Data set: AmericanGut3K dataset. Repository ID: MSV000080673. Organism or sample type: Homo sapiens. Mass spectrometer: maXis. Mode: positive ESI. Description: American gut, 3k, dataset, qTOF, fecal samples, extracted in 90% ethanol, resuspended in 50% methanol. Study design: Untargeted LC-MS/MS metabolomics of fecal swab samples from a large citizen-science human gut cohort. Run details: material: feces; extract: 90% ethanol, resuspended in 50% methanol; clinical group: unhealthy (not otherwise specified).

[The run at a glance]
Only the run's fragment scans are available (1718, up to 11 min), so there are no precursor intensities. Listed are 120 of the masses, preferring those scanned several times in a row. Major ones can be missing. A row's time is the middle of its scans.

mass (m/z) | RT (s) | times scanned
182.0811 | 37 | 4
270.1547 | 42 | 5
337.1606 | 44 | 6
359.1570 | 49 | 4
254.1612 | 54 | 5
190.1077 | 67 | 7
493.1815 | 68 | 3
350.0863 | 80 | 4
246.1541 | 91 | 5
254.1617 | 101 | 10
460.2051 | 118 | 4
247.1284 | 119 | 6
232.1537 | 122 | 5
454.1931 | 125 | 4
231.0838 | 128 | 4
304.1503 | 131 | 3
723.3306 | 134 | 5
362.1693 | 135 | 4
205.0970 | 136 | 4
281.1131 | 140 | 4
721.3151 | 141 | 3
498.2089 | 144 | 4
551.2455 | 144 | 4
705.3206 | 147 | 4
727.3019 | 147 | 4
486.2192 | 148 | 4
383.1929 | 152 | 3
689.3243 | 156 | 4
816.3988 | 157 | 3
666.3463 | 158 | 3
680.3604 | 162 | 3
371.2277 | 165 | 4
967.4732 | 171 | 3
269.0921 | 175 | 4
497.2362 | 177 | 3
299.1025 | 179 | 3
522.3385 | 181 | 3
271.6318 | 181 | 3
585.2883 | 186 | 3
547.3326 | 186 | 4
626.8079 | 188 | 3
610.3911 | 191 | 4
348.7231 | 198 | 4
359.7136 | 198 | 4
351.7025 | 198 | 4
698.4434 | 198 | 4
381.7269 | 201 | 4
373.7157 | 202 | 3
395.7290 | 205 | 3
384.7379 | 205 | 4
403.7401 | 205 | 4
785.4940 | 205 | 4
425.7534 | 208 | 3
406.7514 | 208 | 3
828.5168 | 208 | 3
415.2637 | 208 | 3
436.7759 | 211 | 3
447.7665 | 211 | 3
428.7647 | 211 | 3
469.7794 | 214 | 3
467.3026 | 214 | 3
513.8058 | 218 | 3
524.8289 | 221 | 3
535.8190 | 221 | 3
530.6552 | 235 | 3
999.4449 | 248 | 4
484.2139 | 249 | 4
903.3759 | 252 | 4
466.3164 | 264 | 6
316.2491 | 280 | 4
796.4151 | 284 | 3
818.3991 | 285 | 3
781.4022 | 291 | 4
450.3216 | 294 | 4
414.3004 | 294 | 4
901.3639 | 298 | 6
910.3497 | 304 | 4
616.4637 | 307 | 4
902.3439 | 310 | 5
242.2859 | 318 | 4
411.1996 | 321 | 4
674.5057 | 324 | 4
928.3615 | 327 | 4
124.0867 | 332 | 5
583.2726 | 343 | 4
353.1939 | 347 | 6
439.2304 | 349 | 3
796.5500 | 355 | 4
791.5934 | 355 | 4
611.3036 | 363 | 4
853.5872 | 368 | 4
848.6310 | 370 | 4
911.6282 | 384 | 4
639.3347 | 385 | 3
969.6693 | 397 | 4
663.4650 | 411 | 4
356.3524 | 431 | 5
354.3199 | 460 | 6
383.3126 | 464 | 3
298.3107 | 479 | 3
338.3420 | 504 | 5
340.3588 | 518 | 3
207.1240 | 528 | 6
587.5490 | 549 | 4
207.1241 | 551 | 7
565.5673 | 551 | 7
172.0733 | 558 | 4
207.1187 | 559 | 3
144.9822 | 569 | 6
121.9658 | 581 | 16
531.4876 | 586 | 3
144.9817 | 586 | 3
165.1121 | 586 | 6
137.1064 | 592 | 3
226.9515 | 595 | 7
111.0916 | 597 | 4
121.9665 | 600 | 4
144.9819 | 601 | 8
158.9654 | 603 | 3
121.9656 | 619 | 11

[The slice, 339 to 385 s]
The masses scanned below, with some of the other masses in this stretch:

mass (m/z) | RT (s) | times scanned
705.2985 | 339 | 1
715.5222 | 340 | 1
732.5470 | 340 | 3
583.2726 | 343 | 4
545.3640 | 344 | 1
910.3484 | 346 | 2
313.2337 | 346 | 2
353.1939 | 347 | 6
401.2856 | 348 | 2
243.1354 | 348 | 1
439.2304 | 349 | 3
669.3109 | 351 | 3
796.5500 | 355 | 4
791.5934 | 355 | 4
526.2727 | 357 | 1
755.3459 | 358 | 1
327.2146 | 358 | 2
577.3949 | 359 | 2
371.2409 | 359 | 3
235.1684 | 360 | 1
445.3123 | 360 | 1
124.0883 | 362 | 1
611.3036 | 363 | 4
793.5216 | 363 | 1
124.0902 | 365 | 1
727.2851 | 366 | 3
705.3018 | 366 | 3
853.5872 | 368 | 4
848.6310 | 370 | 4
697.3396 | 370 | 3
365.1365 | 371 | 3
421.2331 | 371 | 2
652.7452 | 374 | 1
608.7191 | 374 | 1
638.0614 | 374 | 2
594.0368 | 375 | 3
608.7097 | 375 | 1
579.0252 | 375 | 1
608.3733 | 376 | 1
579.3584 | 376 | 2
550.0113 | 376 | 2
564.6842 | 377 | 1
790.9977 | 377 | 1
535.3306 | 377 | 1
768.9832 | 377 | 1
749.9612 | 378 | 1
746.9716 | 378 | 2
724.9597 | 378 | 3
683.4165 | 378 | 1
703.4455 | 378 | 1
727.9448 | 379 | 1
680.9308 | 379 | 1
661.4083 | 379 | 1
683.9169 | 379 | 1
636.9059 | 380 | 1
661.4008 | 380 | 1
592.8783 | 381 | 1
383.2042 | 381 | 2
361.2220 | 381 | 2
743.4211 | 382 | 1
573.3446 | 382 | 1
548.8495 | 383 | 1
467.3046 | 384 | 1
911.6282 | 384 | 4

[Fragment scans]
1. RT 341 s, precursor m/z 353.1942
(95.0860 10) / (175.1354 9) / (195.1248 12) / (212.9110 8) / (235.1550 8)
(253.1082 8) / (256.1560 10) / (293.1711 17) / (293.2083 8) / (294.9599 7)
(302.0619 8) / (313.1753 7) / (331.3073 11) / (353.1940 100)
Best ion formula, uncertain: C17H30NaO6+. A better scan would help confirm this.

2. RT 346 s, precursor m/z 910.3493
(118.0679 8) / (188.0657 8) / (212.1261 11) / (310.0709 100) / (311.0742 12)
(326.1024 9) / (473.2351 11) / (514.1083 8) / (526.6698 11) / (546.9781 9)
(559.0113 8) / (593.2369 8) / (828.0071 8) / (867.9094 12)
Not annotated.

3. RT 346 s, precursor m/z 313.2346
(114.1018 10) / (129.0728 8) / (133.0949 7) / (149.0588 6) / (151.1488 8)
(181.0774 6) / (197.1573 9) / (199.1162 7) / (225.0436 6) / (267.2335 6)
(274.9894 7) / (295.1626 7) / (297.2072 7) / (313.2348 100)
Best ion formula, uncertain: C16H34NaO4+. Another ion of the same compound would help confirm this.

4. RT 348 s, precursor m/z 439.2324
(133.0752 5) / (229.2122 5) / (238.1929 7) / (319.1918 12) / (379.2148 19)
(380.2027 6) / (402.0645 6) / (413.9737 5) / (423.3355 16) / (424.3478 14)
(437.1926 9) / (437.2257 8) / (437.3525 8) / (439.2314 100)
Best ion formula, uncertain: C21H36NaO8+. A better scan would help confirm this.

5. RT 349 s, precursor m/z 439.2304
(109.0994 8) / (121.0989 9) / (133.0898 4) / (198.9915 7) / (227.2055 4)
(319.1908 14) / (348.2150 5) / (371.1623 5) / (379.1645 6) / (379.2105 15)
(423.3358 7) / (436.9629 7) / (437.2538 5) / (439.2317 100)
Best ion formula, uncertain: C21H36NaO8+.

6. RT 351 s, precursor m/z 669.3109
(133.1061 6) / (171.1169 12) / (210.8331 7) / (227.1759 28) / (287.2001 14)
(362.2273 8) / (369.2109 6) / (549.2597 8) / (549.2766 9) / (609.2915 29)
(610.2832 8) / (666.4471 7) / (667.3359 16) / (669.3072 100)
Best ion formula, uncertain: C31H50NaO14+. A better scan would help confirm this.

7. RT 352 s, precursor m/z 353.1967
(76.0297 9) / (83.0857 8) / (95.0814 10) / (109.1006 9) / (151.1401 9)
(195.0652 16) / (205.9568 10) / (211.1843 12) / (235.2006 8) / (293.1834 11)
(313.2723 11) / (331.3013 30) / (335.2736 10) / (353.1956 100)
Best ion formula, uncertain: C19H29O6+. A better scan would help confirm this.

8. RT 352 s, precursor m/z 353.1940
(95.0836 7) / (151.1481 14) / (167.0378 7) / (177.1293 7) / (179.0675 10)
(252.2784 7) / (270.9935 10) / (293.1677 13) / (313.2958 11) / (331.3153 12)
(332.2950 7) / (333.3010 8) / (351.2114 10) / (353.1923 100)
Best ion formula, uncertain: C17H30NaO6+. A better scan would help confirm this.

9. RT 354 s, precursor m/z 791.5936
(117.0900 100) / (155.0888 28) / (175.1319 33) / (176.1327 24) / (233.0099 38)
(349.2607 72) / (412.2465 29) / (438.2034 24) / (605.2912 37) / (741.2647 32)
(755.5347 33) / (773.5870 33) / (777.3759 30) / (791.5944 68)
Best ion formula, uncertain: C42H84N2O9P+. A better scan would help confirm this.

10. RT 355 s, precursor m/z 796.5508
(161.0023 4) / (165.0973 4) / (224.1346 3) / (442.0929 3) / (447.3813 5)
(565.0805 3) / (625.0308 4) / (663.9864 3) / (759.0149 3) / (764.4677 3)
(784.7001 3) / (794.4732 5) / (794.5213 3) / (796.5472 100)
Best ion formula, uncertain: C42H80NNaO9P+. Another ion of the same compound would help confirm this.

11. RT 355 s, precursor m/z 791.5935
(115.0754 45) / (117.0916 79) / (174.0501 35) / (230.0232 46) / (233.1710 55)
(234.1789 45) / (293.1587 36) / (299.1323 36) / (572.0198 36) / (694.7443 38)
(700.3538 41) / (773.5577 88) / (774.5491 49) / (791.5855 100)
Best ion formula, uncertain: C42H84N2O9P+. A better scan would help confirm this.

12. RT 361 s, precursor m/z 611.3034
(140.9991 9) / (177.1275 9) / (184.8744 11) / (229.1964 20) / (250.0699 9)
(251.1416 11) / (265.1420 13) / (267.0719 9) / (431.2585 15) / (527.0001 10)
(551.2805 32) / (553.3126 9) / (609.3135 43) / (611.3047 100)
Best ion formula, uncertain: C29H48NaO12+. A better scan would help confirm this.

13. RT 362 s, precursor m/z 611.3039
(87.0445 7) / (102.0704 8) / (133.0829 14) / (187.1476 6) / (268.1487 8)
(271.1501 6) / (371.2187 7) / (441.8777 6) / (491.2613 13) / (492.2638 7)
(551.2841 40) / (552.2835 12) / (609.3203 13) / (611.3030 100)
Best ion formula, uncertain: C29H48NaO12+.

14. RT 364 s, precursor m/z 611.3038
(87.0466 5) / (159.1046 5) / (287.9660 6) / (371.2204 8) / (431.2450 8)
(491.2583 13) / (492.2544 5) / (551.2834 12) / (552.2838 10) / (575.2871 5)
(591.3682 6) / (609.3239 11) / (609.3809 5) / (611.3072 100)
Losses from the precursor: C2H4O2 to 551.2834.

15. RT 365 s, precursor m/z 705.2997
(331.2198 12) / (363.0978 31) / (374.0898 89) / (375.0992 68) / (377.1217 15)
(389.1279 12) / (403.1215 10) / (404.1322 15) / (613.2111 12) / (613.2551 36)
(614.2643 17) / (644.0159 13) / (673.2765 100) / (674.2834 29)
Tentative formulas, best first: C38H44F2N4O5P+ 0.84. If right, neutral C38H43F2N4O5P, [M+H]+.

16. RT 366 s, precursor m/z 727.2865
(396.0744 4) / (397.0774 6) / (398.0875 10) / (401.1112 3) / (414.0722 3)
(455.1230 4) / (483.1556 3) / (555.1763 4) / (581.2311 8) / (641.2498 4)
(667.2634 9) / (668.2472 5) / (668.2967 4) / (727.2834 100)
Tentative formulas, best first: C40H43N2O11+ 0.09. Losses from the precursor: C2H4O2 to 667.2634.

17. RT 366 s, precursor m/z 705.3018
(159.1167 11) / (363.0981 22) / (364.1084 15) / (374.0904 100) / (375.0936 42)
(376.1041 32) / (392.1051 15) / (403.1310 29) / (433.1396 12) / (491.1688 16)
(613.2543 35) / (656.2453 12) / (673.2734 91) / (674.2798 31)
Tentative formulas, best first: C39H49N2O6S2+ 0.27. Losses from the precursor: CH4O to 673.2734. Fragments with one fitting formula: 159.1167 C12H15+.

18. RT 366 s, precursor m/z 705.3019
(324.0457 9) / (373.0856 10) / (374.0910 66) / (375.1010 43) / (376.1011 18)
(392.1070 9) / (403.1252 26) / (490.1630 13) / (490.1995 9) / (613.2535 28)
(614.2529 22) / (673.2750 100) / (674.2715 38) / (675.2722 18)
Losses from the precursor: CH4O to 673.2750.

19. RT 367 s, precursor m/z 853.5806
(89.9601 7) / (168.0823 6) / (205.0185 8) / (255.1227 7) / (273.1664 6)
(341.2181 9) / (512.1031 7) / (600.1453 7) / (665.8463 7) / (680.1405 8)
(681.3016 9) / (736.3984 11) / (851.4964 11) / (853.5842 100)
Best ion formula, uncertain: C42H86NaO15+. Another ion of the same compound would help confirm this.

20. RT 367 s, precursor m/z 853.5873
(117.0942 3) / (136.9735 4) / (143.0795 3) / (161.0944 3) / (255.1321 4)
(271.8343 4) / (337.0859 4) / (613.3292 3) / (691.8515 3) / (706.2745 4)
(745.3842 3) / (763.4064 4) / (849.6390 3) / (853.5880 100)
Best ion formula, uncertain: C42H86NaO15+. Another ion of the same compound would help confirm this.

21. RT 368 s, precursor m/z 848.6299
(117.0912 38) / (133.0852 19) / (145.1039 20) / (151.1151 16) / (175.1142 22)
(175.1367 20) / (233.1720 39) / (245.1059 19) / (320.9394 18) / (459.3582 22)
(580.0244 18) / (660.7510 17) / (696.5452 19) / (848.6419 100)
Best ion formula, uncertain: C42H90NO15+. A better scan would help confirm this. Much of the strong signal is not assigned to this ion.

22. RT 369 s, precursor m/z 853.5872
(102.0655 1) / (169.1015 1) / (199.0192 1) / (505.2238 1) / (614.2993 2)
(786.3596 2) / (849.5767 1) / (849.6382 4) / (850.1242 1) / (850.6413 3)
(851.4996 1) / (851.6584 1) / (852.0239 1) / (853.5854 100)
Best ion formula, uncertain: C42H86NaO15+. Another ion of the same compound would help confirm this.

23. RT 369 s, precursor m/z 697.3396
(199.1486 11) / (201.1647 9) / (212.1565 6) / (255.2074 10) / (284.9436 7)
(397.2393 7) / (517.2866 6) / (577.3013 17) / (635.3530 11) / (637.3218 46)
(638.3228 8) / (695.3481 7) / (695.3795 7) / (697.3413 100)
Best ion formula, uncertain: C33H54NaO14+. A better scan would help confirm this. Estimated probability 0.80.
Peak assignments: 199.1486 C15H19+; 517.2866 C22H45O13+; 577.3013 C31H45O10+; 637.3218 C33H49O12+; 697.3413 C33H54NaO14+ precursor

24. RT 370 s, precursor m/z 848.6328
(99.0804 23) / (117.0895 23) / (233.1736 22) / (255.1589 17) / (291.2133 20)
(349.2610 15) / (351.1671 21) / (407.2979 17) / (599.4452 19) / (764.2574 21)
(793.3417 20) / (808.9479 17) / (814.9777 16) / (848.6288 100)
Best ion formula, uncertain: C42H90NO15+. A better scan would help confirm this.

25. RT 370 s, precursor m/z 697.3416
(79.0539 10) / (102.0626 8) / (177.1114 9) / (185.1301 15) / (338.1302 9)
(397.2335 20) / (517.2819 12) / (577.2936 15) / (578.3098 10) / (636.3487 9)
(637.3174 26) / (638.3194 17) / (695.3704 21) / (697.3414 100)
Best ion formula, uncertain: C33H54NaO14+. A better scan would help confirm this. Estimated probability 0.80.
Peak assignments: 79.0539 C6H7+; 177.1114 C8H17O4+; 338.1302 C24H18O2+•; 397.2335 C23H34NaO4+; 517.2819 C22H45O13+; 578.3098 C31H46O10+•; 636.3487 C32H53NaO11+•; 637.3174 C31H50NaO12+ (loss of C2H4O2); 697.3414 C33H54NaO14+ precursor

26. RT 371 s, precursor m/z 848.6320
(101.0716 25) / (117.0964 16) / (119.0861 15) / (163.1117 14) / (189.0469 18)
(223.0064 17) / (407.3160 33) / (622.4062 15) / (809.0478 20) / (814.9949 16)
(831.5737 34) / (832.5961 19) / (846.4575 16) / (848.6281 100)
Best ion formula, uncertain: C42H90NO15+. A better scan would help confirm this.

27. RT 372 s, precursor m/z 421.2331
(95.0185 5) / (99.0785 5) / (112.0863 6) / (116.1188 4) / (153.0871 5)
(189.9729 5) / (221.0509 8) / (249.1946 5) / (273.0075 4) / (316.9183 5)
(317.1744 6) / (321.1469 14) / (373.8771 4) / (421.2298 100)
Best ion formula, uncertain: C18H39NaO7P+.

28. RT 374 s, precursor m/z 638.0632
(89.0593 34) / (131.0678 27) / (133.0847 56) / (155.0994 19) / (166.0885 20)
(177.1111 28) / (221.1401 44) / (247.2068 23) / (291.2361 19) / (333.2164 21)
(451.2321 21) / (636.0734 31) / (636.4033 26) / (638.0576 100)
Fragments with one fitting formula: 89.0593 C4H9O2+. Commonly read as 89.0593 (polyethylene glycol unit), though other structures fit.

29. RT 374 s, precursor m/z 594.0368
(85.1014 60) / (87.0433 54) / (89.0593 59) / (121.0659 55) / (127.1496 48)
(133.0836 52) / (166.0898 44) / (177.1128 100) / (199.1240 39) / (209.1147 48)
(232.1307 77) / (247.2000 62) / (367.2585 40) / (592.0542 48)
Fragments with one fitting formula: 89.0593 C4H9O2+, 87.0433 C4H7O2+, 85.1014 C6H13+. Commonly read as 89.0593 (polyethylene glycol unit), though other structures fit.

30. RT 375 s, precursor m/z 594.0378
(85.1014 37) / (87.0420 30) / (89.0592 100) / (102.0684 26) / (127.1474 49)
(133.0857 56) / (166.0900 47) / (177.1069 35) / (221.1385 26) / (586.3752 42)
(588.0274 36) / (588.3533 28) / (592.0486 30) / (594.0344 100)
Fragments with one fitting formula: 133.0857 C6H13O3+, 127.1474 C9H19+, 89.0592 C4H9O2+, 85.1014 C6H13+. Commonly read as 133.0857 (polyethylene glycol unit), 89.0592 (polyethylene glycol unit), though other structures fit.

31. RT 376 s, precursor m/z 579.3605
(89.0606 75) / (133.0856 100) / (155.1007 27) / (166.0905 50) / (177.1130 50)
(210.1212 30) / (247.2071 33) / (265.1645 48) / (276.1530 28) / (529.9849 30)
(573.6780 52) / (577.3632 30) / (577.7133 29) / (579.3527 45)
Fragments with one fitting formula: 133.0856 C6H13O3+. Commonly read as 133.0856 (polyethylene glycol unit), though other structures fit.

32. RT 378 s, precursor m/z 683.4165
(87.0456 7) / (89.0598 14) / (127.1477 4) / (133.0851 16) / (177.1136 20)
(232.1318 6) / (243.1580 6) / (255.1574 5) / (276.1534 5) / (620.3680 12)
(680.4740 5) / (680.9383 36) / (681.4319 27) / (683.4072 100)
Fragments with one fitting formula: 127.1477 C9H19+, 89.0598 C4H9O2+. Commonly read as 89.0598 (polyethylene glycol unit), though other structures fit.

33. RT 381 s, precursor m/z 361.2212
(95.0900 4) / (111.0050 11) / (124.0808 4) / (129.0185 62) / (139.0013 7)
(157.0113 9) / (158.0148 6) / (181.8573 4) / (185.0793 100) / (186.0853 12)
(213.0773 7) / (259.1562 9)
Best ion formula, uncertain: C18H33O7+. A better scan would help confirm this.

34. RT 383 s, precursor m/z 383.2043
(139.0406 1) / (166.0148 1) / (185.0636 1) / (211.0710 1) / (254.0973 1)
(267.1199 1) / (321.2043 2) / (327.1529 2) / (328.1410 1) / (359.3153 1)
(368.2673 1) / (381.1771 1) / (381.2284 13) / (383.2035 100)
Best ion formula, uncertain: C18H32NaO7+. A better scan would help confirm this.

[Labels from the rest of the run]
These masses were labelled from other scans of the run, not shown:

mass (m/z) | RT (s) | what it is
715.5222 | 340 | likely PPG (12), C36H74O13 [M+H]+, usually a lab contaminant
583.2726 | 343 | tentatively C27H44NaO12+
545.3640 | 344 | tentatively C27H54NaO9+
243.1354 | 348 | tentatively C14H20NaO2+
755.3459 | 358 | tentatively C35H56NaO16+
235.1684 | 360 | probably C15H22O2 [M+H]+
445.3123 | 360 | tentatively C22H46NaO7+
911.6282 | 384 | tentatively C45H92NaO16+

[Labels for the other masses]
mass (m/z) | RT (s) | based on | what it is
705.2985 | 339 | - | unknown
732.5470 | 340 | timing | probably [M+NH4]+ of the molecule that gives 715.5222 (likely PPG (12)), usually a lab contaminant
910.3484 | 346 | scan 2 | unknown
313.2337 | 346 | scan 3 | tentatively C16H34NaO4+
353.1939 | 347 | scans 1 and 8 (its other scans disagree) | tentatively C17H30NaO6+
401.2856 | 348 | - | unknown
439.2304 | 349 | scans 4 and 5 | tentatively C21H36NaO8+
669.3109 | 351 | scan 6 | tentatively C31H50NaO14+
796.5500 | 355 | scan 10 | tentatively C42H80NNaO9P+
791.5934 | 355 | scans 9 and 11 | tentatively C42H84N2O9P+
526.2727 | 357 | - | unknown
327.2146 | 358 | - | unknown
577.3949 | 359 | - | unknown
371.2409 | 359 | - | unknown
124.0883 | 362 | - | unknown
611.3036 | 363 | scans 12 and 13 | tentatively C29H48NaO12+
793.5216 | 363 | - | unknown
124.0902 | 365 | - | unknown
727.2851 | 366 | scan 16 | unknown
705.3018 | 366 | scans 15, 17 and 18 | unknown
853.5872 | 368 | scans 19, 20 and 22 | tentatively C42H86NaO15+
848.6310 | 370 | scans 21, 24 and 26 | tentatively C42H90NO15+ (the spectrum may be mixed)
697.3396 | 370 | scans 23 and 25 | tentatively C33H54NaO14+
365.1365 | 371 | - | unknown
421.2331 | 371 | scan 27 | tentatively C18H39NaO7P+
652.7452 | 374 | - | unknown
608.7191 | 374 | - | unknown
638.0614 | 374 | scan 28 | unknown
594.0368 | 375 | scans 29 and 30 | unknown
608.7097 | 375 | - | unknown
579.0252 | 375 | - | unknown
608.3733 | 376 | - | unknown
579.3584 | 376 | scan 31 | unknown
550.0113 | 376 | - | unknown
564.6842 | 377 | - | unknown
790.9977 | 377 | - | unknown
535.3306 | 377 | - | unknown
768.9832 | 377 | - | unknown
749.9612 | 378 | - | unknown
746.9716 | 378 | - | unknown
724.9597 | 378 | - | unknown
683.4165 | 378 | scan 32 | unknown
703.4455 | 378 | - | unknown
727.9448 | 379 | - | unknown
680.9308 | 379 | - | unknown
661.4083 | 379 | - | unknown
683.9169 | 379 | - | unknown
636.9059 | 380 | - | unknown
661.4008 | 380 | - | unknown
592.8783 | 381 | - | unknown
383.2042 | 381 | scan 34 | tentatively C18H32NaO7+
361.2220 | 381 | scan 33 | tentatively C18H33O7+
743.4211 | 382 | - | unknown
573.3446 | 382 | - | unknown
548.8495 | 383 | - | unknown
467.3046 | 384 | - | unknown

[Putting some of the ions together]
- At 340 s, 2 masses probably come from one molecule, likely PPG (12) (C36H74O13), usually a lab contaminant: 715.5222 [M+H]+ and 732.5470 [M+NH4]+.